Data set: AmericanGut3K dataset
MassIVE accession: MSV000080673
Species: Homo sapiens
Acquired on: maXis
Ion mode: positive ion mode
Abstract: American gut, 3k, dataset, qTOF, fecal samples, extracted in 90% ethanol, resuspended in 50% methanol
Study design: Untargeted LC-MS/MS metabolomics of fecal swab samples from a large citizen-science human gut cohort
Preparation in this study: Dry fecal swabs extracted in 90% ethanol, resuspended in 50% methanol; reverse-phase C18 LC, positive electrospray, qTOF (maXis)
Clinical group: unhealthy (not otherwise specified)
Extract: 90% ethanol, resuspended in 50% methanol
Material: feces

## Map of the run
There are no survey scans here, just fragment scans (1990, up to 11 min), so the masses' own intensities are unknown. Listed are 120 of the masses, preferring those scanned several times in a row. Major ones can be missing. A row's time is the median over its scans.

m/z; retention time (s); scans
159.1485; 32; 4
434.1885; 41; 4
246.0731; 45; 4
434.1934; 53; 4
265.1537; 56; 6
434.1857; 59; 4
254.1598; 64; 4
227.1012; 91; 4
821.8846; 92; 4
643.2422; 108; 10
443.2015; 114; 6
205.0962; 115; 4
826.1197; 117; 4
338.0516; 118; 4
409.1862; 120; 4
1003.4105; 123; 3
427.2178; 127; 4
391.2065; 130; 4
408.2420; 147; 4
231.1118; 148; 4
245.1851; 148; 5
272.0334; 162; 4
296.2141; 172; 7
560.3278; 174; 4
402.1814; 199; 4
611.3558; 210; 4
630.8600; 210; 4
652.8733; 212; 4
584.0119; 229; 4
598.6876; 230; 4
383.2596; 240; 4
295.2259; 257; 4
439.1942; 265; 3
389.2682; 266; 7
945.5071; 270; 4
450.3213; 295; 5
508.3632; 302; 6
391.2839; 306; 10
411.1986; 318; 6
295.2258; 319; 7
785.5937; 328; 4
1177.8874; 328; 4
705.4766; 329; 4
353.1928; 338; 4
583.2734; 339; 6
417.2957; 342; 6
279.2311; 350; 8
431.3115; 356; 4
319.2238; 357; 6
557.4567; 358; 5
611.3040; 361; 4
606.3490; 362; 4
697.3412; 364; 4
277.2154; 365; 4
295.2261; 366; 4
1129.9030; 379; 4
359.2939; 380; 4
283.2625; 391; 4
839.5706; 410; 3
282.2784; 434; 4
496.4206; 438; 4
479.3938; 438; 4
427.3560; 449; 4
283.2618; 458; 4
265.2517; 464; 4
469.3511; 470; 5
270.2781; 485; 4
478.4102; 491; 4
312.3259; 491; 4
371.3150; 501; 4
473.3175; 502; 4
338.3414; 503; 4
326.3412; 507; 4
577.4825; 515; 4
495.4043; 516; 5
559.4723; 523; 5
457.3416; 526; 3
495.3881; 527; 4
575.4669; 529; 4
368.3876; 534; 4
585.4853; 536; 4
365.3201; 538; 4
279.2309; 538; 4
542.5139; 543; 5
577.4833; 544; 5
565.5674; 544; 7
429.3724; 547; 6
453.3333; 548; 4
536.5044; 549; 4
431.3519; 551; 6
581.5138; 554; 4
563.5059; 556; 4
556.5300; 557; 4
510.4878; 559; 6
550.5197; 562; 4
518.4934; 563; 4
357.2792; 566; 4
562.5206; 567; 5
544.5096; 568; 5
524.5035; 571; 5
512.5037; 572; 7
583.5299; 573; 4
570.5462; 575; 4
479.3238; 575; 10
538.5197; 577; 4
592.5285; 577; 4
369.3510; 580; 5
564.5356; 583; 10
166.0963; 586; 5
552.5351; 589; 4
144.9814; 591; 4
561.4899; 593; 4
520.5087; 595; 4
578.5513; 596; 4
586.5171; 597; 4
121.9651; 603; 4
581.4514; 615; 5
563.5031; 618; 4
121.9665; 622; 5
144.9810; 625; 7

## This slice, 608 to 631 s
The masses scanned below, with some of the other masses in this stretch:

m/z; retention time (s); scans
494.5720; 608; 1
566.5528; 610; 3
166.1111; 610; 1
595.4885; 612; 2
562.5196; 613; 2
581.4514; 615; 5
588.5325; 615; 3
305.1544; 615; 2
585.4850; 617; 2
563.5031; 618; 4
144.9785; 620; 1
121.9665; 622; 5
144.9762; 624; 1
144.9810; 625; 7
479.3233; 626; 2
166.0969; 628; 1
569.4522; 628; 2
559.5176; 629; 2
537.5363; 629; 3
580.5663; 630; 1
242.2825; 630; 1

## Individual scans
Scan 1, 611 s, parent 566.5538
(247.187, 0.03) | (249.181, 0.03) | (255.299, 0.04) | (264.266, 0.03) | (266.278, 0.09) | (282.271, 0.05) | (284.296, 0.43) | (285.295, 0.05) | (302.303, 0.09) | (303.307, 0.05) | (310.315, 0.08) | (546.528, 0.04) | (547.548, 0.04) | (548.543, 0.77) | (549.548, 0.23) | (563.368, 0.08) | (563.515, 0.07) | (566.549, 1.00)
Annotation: The ion is C36H72NO3+. This scan alone may not settle the call.

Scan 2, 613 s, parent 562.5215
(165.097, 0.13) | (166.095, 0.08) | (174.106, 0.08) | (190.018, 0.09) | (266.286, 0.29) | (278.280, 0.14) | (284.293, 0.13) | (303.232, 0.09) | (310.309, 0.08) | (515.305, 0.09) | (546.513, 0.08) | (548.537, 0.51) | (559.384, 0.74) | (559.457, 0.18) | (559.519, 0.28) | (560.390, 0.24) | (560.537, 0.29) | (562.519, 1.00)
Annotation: Ion formula probably C36H68NO3+. This scan alone may not settle the call.

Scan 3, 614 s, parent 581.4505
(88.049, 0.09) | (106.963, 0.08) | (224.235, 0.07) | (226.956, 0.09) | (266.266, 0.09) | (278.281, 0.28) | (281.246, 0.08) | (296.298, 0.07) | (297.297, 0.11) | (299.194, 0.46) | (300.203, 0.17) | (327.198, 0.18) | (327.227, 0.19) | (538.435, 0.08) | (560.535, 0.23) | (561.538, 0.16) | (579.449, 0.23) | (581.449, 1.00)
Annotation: Ion formula probably C36H62NaO4+. This scan alone may not settle the call.

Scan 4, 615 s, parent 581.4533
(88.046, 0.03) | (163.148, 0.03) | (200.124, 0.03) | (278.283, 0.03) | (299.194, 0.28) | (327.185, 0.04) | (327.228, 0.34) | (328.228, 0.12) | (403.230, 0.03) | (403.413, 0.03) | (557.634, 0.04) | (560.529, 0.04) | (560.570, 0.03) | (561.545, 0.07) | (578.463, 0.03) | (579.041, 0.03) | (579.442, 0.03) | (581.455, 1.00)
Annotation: Ion formula probably C36H62NaO4+. This scan alone may not settle the call. Estimated probability 0.73.
Ranked candidates for C36H62O4 [M+Na]+:
- CCCCCC=CCC=CCC=CCC=CCCCC(=O)OC(CCCCCCCCCCCCC)CC(=O)O: 0.05
- CCCCCC=CCC=CCC=CCC=CCCCC(=O)OC(CCCCCCCCCCCCCC)C(=O)O: 0.05
- CCCCCC=CCC=CCC=CCC=CCCCC(=O)OC(CCCCCCCC)CCCCCCC(=O)O: 0.04
- CCCCCC=CCC=CCC=CCC=CCCCC(=O)OC(CCCCCCCCC)CCCCCC(=O)O: 0.03
- CCCCCC=CCC=CCC=CCC=CCCCC(=O)OC(CCCCC)CCCCCCCCCC(=O)O: 0.03
- not listed: 0.80
Peak formulas, by exact mass:
- 581.455: C36H62NaO4+ (precursor)
- 299.194: C18H28NaO2+
- 163.148: C12H19+

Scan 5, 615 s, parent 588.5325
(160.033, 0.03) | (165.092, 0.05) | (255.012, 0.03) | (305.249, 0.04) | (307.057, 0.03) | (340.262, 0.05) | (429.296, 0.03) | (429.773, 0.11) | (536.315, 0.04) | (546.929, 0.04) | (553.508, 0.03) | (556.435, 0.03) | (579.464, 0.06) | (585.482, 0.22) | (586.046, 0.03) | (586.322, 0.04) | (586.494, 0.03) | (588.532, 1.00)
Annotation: The ion is C36H71NNaO3+. Another ion of the same compound would help confirm this.

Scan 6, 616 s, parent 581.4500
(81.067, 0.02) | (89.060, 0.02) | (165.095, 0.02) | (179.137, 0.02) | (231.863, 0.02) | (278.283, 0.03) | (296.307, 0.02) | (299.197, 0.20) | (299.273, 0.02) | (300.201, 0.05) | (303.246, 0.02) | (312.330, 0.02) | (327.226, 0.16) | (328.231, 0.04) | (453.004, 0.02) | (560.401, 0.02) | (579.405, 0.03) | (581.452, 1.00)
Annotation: Ion formula probably C36H62NaO4+. This scan alone may not settle the call. Estimated probability 0.72.
Ranked candidates for C36H62O4 [M+Na]+:
- CCCCCC=CCC=CCC=CCC=CCCCC(=O)OC(CCCCCCCCCCCCC)CC(=O)O: 0.05
- CCCCCC=CCC=CCC=CCC=CCCCC(=O)OC(CCCCCCCCCCCCCC)C(=O)O: 0.05
- CCCCCC=CCC=CCC=CCC=CCCCC(=O)OC(CCCCCCCC)CCCCCCC(=O)O: 0.04
- CCCCCC=CCC=CCC=CCC=CCCCC(=O)OC(CCCCCCCCC)CCCCCC(=O)O: 0.03
- CCCCCC=CCC=CCC=CCC=CCCCC(=O)OC(CCCCC)CCCCCCCCCC(=O)O: 0.03
- not listed: 0.80
Peak formulas, by exact mass:
- 581.452: C36H62NaO4+ (precursor)
- 327.226: C20H32NaO2+
- 299.273: C22H35+

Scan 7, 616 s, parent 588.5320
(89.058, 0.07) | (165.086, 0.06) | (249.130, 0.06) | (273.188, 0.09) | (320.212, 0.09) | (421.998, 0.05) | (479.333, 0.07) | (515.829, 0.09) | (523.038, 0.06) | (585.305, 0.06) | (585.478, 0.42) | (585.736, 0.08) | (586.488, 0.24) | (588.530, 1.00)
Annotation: The ion is C36H71NNaO3+. Another ion of the same compound would help confirm this.

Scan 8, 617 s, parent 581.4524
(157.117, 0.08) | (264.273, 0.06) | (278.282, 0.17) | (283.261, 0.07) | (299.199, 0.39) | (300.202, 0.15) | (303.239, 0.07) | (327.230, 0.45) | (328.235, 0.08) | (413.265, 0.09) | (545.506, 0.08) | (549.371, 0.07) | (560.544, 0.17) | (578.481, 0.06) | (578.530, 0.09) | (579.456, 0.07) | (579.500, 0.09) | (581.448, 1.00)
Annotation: Ion formula probably C36H62NaO4+. This scan alone may not settle the call.

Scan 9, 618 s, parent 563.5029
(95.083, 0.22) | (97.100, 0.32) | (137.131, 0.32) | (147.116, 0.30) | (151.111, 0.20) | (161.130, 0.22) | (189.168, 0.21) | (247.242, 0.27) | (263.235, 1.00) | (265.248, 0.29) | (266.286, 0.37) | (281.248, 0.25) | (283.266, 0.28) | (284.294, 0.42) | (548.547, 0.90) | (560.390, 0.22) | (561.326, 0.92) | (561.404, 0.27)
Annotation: The ion is C36H67O4+. Some main peaks are unassigned, so the spectrum may be mixed.

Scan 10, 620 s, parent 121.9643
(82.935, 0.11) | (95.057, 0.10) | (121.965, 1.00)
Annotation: Likely inorganic or metal-containing ion. This scan alone may not settle the call. Estimated probability 0.74.

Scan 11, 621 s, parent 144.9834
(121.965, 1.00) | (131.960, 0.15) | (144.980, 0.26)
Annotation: Ion formula probably C5H2N2NaS+. This scan alone may not settle the call. Some main peaks are unassigned, so the spectrum may be mixed.

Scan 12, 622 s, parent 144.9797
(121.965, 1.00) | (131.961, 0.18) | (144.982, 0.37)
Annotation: Likely inorganic or metal-containing ion. This scan alone may not settle the call. Estimated probability 0.67.

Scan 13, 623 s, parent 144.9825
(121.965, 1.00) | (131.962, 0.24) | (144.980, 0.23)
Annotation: Ion formula probably C2H7ClO3P+. This scan alone may not settle the call. Some main peaks are unassigned, so the spectrum may be mixed.

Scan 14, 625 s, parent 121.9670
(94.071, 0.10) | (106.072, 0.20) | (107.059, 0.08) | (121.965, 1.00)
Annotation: Likely inorganic or metal-containing ion. This scan alone may not settle the call. Estimated probability 0.64.

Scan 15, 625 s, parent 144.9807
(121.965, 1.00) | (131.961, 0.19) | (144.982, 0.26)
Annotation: Likely inorganic or metal-containing ion. Estimated probability 0.80.

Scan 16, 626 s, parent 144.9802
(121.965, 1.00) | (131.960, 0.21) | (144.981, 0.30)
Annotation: Ion formula probably C2H7ClO3P+. This scan alone may not settle the call. Some main peaks are unassigned, so the spectrum may be mixed.

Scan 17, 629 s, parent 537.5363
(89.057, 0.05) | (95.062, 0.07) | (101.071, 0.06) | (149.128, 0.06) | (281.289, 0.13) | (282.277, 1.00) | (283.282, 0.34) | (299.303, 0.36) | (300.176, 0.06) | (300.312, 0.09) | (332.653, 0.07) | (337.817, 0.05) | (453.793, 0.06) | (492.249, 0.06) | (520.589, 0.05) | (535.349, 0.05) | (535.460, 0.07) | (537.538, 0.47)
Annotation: Ion C34H69N2O2+, likely [M+H]+ of C34H68N2O2; structure open. This scan alone may not settle the call. Estimated probability 0.92.
Ranked candidates for C34H68N2O2 [M+H]+:
- N-[2-(hexadecanoylamino)ethyl]hexadecanamide, CCCCCCCCCCCCCCCC(=O)NCCNC(=O)CCCCCCCCCCCCCCC: 0.45
- not listed: 0.55
Peak formulas, by exact mass:
- 537.538: C34H69N2O2+ (precursor)
- 299.303: C18H39N2O+
- 282.277: C18H36NO+
- 149.128: C6H17N2O2+
- 101.071: C4H9N2O+

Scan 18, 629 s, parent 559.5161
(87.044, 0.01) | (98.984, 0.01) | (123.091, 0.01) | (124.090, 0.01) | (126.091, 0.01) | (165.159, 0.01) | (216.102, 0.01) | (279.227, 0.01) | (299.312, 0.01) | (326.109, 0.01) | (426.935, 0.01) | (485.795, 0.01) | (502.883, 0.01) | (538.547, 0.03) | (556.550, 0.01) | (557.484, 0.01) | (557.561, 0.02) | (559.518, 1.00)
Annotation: Comes out with scan 17, and the two masses fit one molecule, C34H68N2O2, as [M+H]+ there and [M+Na]+ here. So this ion is probably C34H68N2NaO2+.

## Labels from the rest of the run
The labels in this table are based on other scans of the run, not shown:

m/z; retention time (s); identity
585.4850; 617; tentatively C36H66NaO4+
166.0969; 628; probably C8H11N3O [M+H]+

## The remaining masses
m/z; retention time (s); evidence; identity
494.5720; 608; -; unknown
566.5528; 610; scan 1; probably C36H72NO3+
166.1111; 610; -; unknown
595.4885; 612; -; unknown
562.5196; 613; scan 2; tentatively C36H68NO3+
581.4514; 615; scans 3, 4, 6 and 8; tentatively C36H62NaO4+
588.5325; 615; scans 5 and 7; probably C36H71NNaO3+
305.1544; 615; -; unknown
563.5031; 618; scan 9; probably C36H67O4+ (the spectrum may be mixed)
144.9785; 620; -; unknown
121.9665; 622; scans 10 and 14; probably an inorganic or metal-containing ion
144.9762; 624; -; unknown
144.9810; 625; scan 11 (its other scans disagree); tentatively C5H2N2NaS+ (the spectrum may be mixed)
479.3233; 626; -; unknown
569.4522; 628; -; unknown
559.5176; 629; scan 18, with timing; probably [M+Na]+ of the molecule that gives 537.5363 (C34H68N2O2)
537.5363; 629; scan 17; probably C34H68N2O2 [M+H]+
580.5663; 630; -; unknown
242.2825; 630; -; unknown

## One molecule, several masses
- At 629 s, 2 masses probably come from one molecule, C34H68N2O2: 537.5363 [M+H]+ and 559.5176 [M+Na]+.